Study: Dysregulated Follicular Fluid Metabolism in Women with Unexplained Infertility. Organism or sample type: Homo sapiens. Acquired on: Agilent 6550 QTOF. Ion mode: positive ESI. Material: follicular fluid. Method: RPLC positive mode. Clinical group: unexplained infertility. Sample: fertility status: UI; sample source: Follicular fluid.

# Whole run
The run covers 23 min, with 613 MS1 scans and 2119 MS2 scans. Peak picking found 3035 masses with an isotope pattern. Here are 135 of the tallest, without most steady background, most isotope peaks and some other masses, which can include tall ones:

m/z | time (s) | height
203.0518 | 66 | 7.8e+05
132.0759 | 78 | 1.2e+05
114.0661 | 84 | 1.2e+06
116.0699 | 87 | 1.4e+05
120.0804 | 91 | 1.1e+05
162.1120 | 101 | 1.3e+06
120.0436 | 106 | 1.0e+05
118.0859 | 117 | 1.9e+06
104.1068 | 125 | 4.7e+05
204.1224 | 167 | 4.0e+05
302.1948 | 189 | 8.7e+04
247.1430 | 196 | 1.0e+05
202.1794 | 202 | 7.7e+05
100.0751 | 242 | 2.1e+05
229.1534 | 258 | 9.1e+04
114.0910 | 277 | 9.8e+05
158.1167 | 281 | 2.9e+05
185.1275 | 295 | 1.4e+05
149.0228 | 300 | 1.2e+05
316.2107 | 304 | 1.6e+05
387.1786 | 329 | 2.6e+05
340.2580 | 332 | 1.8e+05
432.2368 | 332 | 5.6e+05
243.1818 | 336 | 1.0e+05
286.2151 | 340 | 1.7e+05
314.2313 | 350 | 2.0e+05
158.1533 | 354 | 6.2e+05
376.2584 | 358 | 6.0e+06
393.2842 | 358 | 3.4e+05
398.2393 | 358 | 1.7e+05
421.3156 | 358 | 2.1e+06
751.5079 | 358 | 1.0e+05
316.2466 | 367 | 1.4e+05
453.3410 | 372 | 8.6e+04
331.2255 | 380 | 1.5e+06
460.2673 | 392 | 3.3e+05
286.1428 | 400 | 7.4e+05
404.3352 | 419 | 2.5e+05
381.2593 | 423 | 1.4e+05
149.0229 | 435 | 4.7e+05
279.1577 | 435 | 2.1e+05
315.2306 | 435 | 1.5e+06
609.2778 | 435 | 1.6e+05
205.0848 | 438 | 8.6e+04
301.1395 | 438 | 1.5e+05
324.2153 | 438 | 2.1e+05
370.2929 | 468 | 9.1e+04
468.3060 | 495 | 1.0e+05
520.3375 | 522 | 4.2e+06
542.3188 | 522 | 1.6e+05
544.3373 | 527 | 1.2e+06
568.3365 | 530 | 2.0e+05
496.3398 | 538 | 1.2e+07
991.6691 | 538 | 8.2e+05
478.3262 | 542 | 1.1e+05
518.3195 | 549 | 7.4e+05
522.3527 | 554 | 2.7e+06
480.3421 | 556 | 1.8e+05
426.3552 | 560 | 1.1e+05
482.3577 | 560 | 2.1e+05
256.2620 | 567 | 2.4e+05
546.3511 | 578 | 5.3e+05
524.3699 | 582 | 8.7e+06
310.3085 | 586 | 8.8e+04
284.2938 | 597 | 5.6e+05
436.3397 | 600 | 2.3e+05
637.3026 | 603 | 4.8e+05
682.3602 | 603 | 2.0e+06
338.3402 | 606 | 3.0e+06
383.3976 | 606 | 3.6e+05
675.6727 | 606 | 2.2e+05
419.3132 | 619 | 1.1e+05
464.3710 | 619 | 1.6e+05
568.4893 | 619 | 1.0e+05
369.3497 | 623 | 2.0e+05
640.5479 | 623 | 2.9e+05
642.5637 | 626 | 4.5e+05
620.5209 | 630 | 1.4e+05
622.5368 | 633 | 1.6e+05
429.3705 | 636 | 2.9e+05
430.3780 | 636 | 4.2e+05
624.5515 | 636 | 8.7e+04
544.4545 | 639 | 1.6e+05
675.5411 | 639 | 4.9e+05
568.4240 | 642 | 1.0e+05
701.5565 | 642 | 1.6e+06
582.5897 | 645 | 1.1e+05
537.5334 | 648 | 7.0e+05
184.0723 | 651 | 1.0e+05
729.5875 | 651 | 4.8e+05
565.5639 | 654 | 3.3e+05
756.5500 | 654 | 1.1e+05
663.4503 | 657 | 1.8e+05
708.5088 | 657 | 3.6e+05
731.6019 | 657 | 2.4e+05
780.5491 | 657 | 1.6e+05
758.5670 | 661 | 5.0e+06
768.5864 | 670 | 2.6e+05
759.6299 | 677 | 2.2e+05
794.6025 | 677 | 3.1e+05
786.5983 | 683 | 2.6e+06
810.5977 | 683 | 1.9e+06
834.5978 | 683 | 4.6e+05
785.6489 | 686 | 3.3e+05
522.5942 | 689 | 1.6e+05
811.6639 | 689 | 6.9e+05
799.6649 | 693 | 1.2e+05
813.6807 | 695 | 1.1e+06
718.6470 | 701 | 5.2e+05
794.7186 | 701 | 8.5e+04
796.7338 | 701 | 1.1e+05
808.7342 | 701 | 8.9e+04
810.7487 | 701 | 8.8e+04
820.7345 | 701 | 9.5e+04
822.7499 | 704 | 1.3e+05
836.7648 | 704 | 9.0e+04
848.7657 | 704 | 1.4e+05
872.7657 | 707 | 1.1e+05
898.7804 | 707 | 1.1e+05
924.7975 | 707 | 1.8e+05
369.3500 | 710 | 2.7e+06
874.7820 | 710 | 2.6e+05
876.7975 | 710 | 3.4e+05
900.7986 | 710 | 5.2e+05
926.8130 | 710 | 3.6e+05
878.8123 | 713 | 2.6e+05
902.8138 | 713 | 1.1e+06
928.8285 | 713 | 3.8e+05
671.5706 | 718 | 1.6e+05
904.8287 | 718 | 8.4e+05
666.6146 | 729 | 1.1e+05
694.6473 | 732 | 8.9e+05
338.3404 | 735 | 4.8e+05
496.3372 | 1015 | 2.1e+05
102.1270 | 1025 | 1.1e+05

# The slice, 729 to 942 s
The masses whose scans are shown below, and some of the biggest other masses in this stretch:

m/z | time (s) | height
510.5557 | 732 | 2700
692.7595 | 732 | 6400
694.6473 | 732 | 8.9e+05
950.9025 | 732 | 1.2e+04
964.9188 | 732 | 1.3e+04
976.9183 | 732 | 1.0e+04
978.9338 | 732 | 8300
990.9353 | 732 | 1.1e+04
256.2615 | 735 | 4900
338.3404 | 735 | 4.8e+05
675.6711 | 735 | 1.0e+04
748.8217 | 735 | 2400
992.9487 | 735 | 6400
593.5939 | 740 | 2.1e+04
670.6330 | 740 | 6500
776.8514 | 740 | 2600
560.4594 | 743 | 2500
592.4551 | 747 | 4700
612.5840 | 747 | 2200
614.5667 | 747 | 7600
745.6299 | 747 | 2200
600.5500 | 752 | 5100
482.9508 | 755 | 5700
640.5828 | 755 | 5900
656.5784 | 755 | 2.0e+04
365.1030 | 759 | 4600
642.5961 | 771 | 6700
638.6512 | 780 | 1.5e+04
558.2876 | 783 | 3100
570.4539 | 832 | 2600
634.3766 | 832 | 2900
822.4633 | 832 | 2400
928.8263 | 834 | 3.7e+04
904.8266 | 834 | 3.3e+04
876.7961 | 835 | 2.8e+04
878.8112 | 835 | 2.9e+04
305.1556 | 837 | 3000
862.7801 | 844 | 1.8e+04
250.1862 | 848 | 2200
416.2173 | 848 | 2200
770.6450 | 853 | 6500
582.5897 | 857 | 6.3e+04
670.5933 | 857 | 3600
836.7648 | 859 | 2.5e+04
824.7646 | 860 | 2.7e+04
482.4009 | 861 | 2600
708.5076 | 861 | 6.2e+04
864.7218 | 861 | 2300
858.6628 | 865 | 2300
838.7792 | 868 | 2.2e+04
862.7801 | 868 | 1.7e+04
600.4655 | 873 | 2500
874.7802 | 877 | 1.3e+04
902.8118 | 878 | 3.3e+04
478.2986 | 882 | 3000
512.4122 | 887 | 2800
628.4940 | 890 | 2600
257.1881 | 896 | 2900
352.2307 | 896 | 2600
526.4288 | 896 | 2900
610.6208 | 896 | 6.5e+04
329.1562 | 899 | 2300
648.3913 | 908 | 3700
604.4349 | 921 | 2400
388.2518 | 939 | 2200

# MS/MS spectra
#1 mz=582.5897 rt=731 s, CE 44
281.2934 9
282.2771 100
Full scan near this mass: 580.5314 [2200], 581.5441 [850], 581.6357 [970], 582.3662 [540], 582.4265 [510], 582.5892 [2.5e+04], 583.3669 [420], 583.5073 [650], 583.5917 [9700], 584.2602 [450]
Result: Best ion formula, uncertain: C36H76N3O2+. Estimated probability 0.51.
Annotated peaks: 282.2771 = C18H36NO+; 281.2934 = C18H37N2+
Structure candidates for C36H72N2O2 [M+NH4]+, most likely first: N-[2-(hexadecanoylamino)ethyl]octadecanamide, CCCCCCCCCCCCCCCCCC(=O)NCCNC(=O)CCCCCCCCCCCCCCC, p=0.43; not listed, p=0.57

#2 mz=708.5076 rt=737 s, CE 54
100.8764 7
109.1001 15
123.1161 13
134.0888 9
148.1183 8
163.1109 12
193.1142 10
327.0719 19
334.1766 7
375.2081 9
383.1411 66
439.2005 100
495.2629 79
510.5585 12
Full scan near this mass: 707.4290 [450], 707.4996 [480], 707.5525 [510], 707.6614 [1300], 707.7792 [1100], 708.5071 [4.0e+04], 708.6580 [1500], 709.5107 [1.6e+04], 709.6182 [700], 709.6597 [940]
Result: Fragments with one fitting formula: 163.1109 C11H15O+, 123.1161 C9H15+, 109.1001 C8H13+. No formula scored well. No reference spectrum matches.

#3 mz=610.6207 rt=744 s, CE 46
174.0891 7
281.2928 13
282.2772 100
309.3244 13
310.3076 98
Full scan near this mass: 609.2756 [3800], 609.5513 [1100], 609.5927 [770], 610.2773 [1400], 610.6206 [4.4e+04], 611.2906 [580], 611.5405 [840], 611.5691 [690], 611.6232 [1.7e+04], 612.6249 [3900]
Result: Formula candidates: C38H80N3O2+, score 0.25. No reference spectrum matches.

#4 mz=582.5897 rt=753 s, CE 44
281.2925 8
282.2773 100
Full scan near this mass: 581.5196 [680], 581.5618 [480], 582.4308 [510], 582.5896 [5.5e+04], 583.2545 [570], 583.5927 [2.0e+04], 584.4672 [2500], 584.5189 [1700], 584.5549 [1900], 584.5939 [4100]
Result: Best ion formula, uncertain: C36H76N3O2+. Estimated probability 0.51.
Annotated peaks: 282.2773 = C18H36NO+; 281.2925 = C18H37N2+
Structure candidates for C36H72N2O2 [M+NH4]+, most likely first: N-[2-(hexadecanoylamino)ethyl]octadecanamide, CCCCCCCCCCCCCCCCCC(=O)NCCNC(=O)CCCCCCCCCCCCCCC, p=0.43; not listed, p=0.57

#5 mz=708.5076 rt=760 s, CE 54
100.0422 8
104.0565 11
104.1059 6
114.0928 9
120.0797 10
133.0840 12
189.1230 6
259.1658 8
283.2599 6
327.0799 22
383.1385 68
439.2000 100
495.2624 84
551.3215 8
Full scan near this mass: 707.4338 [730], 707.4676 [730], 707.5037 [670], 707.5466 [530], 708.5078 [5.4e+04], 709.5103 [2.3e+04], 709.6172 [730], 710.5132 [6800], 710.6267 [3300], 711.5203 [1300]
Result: Fragments with one fitting formula: 120.0797 C8H10N+, 104.1059 C5H14NO+. No formula scored well. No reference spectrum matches.

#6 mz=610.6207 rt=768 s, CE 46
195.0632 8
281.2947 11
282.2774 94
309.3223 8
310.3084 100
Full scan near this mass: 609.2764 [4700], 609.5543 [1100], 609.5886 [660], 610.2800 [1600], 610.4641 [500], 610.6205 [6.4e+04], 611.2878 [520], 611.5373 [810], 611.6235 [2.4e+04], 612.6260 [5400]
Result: Formula candidates: C38H80N3O2+, score 0.42. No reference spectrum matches.

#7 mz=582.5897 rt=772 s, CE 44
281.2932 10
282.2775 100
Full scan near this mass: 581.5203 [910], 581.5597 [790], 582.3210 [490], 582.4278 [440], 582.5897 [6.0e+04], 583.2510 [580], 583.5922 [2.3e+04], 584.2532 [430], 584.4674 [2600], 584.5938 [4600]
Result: Best ion formula, uncertain: C36H76N3O2+. Estimated probability 0.51.
Annotated peaks: 282.2775 = C18H36NO+; 281.2932 = C18H37N2+
Structure candidates for C36H72N2O2 [M+NH4]+, most likely first: N-[2-(hexadecanoylamino)ethyl]octadecanamide, CCCCCCCCCCCCCCCCCC(=O)NCCNC(=O)CCCCCCCCCCCCCCC, p=0.43; not listed, p=0.57

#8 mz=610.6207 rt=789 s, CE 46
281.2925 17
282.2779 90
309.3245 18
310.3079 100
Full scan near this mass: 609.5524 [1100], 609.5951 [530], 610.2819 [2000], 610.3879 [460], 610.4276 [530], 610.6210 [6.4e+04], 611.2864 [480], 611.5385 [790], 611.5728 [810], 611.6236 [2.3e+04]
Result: Ion formula C38H80N3O2+; adduct and structure open. Another ion of the same compound would help confirm this. Estimated probability 0.98.
Annotated peaks: 310.3079 = C20H40NO+; 309.3245 = C20H41N2+; 282.2779 = C18H36NO+; 281.2925 = C18H37N2+

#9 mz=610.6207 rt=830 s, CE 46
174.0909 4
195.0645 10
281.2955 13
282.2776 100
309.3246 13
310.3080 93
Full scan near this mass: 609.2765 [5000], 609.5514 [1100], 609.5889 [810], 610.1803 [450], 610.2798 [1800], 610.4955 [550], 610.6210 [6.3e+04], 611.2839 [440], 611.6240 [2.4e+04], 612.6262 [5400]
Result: Formula candidates: C38H80N3O2+, score 0.62. Assuming C38H80N3O2+: assigned product ions: 310.3080 C20H40NO+, 309.3246 C20H41N2+, 282.2776 C18H36NO+. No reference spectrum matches.

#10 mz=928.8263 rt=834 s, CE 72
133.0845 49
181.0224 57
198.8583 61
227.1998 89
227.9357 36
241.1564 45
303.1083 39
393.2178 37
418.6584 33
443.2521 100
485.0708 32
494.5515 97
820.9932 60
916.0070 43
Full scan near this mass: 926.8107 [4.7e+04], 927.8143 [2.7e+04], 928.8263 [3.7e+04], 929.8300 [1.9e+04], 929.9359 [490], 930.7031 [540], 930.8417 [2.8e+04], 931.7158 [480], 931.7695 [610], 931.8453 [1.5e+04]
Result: Best ion formula, uncertain: C59H110NO6+. Much of the strong signal is not assigned to this ion.

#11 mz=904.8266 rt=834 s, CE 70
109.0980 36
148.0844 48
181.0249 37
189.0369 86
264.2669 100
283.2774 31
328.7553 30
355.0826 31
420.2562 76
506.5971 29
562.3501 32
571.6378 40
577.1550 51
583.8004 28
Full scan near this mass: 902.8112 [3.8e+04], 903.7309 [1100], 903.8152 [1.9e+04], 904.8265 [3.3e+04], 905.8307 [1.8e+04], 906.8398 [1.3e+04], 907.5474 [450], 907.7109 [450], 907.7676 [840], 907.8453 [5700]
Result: Best ion formula, uncertain: C57H110NO6+. Much of the strong signal is not assigned to this ion.

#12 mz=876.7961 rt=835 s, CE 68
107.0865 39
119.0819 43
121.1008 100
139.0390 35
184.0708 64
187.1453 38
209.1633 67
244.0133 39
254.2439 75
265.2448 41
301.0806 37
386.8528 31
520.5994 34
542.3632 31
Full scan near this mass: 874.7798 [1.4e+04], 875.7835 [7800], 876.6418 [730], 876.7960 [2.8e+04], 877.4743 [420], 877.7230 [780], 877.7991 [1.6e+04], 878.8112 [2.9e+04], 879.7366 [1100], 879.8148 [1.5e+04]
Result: Fragments with one fitting formula: 121.1008 C9H13+. No formula scored well. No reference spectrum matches.

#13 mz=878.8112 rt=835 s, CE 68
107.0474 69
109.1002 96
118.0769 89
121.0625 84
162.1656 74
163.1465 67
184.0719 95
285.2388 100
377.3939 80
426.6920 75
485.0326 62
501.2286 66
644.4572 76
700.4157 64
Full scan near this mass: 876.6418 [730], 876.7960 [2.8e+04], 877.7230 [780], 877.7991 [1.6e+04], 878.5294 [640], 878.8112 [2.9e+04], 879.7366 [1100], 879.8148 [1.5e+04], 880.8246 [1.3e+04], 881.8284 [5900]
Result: Fragments with one fitting formula: 163.1465 C12H19+, 109.1002 C8H13+. No formula scored well. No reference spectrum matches.

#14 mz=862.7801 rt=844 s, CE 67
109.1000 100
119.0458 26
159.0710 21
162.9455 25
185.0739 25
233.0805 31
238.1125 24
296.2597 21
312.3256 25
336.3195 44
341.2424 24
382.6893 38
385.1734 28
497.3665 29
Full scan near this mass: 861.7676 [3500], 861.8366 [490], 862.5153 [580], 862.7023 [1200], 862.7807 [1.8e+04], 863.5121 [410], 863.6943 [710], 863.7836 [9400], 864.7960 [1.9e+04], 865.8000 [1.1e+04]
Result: Best ion formula, uncertain: C54H104NO6+. Much of the strong signal is not assigned to this ion.

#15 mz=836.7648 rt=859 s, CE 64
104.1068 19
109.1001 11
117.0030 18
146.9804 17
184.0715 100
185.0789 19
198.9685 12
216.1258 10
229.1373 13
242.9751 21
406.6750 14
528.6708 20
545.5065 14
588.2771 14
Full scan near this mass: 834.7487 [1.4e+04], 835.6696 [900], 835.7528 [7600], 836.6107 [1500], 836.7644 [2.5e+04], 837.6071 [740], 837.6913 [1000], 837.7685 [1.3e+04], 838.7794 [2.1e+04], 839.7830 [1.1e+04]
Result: Fragments with one fitting formula: 109.1001 C8H13+, 104.1068 C5H14NO+. Often a marker: 104.1068 (choline); isomers are possible. No formula scored well. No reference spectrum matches.

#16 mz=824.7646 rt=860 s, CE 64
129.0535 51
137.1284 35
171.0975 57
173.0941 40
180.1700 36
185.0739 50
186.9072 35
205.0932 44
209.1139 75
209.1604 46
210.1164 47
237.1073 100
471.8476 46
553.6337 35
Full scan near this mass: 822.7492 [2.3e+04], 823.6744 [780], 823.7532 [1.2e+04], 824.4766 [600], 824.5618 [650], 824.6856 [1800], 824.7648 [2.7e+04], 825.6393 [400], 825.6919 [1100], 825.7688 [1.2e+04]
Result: Best ion formula, uncertain: C51H102NO6+. Much of the strong signal is not assigned to this ion.

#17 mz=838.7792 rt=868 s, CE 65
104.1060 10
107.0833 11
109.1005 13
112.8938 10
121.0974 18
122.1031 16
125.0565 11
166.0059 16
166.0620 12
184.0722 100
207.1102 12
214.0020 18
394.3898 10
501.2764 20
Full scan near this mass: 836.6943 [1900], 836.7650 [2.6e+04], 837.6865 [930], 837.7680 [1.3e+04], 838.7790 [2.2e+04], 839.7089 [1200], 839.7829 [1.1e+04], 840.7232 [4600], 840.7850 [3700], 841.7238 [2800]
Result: Fragments with one fitting formula: 109.1005 C8H13+, 104.1060 C5H14NO+. No formula scored well. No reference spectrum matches.

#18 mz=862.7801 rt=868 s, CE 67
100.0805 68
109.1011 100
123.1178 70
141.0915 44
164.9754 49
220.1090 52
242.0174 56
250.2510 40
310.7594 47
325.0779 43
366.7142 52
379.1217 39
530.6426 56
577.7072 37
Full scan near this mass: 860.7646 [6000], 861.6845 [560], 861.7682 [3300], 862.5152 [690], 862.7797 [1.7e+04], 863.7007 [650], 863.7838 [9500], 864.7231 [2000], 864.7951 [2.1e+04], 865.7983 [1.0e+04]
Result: Best ion formula, uncertain: C54H104NO6+. Much of the strong signal is not assigned to this ion.

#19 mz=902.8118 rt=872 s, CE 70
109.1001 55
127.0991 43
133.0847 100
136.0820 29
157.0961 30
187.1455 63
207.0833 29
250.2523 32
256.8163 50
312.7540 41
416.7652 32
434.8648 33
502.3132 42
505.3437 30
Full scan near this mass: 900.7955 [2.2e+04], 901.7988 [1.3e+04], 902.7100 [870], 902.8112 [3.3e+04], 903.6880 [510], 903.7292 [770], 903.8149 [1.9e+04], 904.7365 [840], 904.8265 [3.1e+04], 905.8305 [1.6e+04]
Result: Best ion formula, uncertain: C57H108NO6+. Much of the strong signal is not assigned to this ion.

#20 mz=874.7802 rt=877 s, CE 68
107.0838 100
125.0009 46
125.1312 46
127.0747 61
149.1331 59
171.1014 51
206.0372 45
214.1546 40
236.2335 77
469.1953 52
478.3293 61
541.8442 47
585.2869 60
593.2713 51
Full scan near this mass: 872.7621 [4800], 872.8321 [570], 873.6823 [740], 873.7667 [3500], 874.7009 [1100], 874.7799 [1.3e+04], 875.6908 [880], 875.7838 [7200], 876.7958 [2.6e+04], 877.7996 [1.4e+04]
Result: Fragments with one fitting formula: 127.0747 C7H11O2+, 125.1312 C9H17+. No formula scored well. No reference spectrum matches.

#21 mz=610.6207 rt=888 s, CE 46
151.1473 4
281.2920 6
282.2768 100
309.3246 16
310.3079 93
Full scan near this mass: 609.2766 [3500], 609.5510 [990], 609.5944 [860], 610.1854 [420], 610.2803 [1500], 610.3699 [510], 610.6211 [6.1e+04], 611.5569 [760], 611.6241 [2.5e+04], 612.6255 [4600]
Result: Ion formula C38H80N3O2+; adduct and structure open. Another ion of the same compound would help confirm this. Estimated probability 0.95.
Annotated peaks: 310.3079 = C20H40NO+; 309.3246 = C20H41N2+; 282.2768 = C18H36NO+; 151.1473 = C11H19+

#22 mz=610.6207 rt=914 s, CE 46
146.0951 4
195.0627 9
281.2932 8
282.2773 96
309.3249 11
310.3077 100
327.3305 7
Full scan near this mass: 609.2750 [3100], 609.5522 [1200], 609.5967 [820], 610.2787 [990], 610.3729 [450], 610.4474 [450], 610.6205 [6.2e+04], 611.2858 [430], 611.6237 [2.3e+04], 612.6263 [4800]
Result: Formula candidates: C38H80N3O2+, score 0.65. Assuming C38H80N3O2+: assigned product ions: 310.3077 C20H40NO+, 309.3249 C20H41N2+, 282.2773 C18H36NO+, 281.2932 C18H37N2+, 146.0951 C10H12N+. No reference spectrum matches.

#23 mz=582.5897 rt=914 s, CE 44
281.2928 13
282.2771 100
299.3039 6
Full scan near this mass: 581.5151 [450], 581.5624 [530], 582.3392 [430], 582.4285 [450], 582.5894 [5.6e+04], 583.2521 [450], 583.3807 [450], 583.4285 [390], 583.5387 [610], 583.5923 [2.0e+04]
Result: Best ion formula, uncertain: C36H76N3O2+. Estimated probability 0.51.
Annotated peaks: 299.3039 = C18H39N2O+; 282.2771 = C18H36NO+; 281.2928 = C18H37N2+
Structure candidates for C36H72N2O2 [M+NH4]+, most likely first: N-[2-(hexadecanoylamino)ethyl]octadecanamide, CCCCCCCCCCCCCCCCCC(=O)NCCNC(=O)CCCCCCCCCCCCCCC, p=0.43; not listed, p=0.57

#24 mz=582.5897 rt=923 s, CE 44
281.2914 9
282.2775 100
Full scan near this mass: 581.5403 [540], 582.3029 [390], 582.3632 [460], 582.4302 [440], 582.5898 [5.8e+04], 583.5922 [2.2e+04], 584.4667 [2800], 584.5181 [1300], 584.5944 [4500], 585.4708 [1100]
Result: Best ion formula, uncertain: C36H76N3O2+. Estimated probability 0.51.
Annotated peaks: 282.2775 = C18H36NO+
Structure candidates for C36H72N2O2 [M+NH4]+, most likely first: N-[2-(hexadecanoylamino)ethyl]octadecanamide, CCCCCCCCCCCCCCCCCC(=O)NCCNC(=O)CCCCCCCCCCCCCCC, p=0.43; not listed, p=0.57

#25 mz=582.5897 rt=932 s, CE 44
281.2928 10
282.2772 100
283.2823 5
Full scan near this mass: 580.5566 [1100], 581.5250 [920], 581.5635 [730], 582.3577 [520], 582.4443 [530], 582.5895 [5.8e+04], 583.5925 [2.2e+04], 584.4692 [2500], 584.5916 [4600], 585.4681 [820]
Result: Best ion formula, uncertain: C36H76N3O2+. Estimated probability 0.51.
Annotated peaks: 282.2772 = C18H36NO+; 281.2928 = C18H37N2+
Structure candidates for C36H72N2O2 [M+NH4]+, most likely first: N-[2-(hexadecanoylamino)ethyl]octadecanamide, CCCCCCCCCCCCCCCCCC(=O)NCCNC(=O)CCCCCCCCCCCCCCC, p=0.43; not listed, p=0.57

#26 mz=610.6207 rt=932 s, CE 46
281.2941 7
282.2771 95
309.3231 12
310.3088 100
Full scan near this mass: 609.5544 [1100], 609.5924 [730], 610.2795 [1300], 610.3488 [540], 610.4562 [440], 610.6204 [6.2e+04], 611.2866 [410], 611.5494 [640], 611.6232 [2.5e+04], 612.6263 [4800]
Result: Formula candidates: C38H80N3O2+, score 0.59. Assuming C38H80N3O2+: assigned ions: 310.3088 C20H40NO+, 282.2771 C18H36NO+, 281.2941 C18H37N2+. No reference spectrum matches.

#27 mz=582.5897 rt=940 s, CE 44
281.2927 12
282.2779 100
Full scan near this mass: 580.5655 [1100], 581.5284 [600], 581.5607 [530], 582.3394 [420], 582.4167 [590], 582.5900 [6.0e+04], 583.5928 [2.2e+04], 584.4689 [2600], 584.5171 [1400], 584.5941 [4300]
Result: Best ion formula, uncertain: C36H76N3O2+. Estimated probability 0.51.
Annotated peaks: 282.2779 = C18H36NO+; 281.2927 = C18H37N2+
Structure candidates for C36H72N2O2 [M+NH4]+, most likely first: N-[2-(hexadecanoylamino)ethyl]octadecanamide, CCCCCCCCCCCCCCCCCC(=O)NCCNC(=O)CCCCCCCCCCCCCCC, p=0.43; not listed, p=0.57

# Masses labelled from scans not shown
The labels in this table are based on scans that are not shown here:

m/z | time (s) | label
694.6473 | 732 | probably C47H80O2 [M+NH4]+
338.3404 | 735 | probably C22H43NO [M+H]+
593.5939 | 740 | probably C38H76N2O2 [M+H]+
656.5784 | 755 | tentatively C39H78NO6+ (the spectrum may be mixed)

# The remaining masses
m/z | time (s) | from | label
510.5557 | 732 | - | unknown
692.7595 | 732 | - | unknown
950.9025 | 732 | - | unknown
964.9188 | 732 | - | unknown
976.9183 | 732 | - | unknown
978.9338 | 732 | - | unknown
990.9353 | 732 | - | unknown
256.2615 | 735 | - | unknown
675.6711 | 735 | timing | probably [2M+H]+ of the molecule that gives 338.3404 (C22H43NO)
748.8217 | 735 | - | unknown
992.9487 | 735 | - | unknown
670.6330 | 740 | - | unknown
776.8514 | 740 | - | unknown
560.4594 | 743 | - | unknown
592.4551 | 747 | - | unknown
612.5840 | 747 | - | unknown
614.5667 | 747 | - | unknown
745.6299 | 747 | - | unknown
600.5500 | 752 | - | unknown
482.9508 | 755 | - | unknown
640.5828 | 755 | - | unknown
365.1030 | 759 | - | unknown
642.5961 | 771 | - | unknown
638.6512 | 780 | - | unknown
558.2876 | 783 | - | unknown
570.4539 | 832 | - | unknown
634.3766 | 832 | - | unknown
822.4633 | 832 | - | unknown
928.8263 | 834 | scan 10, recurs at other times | tentatively C59H110NO6+ (the spectrum may be mixed) (perhaps background, or a peak's tail)
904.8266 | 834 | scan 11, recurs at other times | tentatively C57H110NO6+ (the spectrum may be mixed) (perhaps background, or a peak's tail)
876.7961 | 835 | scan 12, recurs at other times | unknown (perhaps background, or a peak's tail)
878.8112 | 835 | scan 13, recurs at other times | unknown (perhaps background, or a peak's tail)
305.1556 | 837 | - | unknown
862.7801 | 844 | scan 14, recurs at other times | tentatively C54H104NO6+ (the spectrum may be mixed) (perhaps background, or a peak's tail)
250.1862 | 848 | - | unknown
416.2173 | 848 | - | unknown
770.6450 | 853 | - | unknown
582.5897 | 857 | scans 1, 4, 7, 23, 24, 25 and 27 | tentatively C36H76N3O2+
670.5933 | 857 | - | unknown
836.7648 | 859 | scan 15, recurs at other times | unknown (perhaps background, or a peak's tail)
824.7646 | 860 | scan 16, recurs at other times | tentatively C51H102NO6+ (the spectrum may be mixed) (perhaps background, or a peak's tail)
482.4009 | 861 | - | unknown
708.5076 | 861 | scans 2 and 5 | unknown
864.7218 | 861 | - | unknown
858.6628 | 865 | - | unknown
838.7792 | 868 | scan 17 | unknown
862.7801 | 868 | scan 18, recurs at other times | tentatively C54H104NO6+ (the spectrum may be mixed) (perhaps background, or a peak's tail)
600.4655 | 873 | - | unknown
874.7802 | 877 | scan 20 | unknown
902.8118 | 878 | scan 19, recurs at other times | tentatively C57H108NO6+ (the spectrum may be mixed) (perhaps background, or a peak's tail)
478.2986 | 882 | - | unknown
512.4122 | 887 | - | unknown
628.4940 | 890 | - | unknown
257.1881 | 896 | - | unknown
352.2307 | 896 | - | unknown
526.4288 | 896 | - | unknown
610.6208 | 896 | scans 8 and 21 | probably C38H80N3O2+
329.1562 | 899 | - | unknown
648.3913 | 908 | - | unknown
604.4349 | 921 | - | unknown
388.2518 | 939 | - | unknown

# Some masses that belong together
- At 735 s, 2 masses probably come from one molecule, C22H43NO: 338.3404 [M+H]+ and 675.6711 [2M+H]+.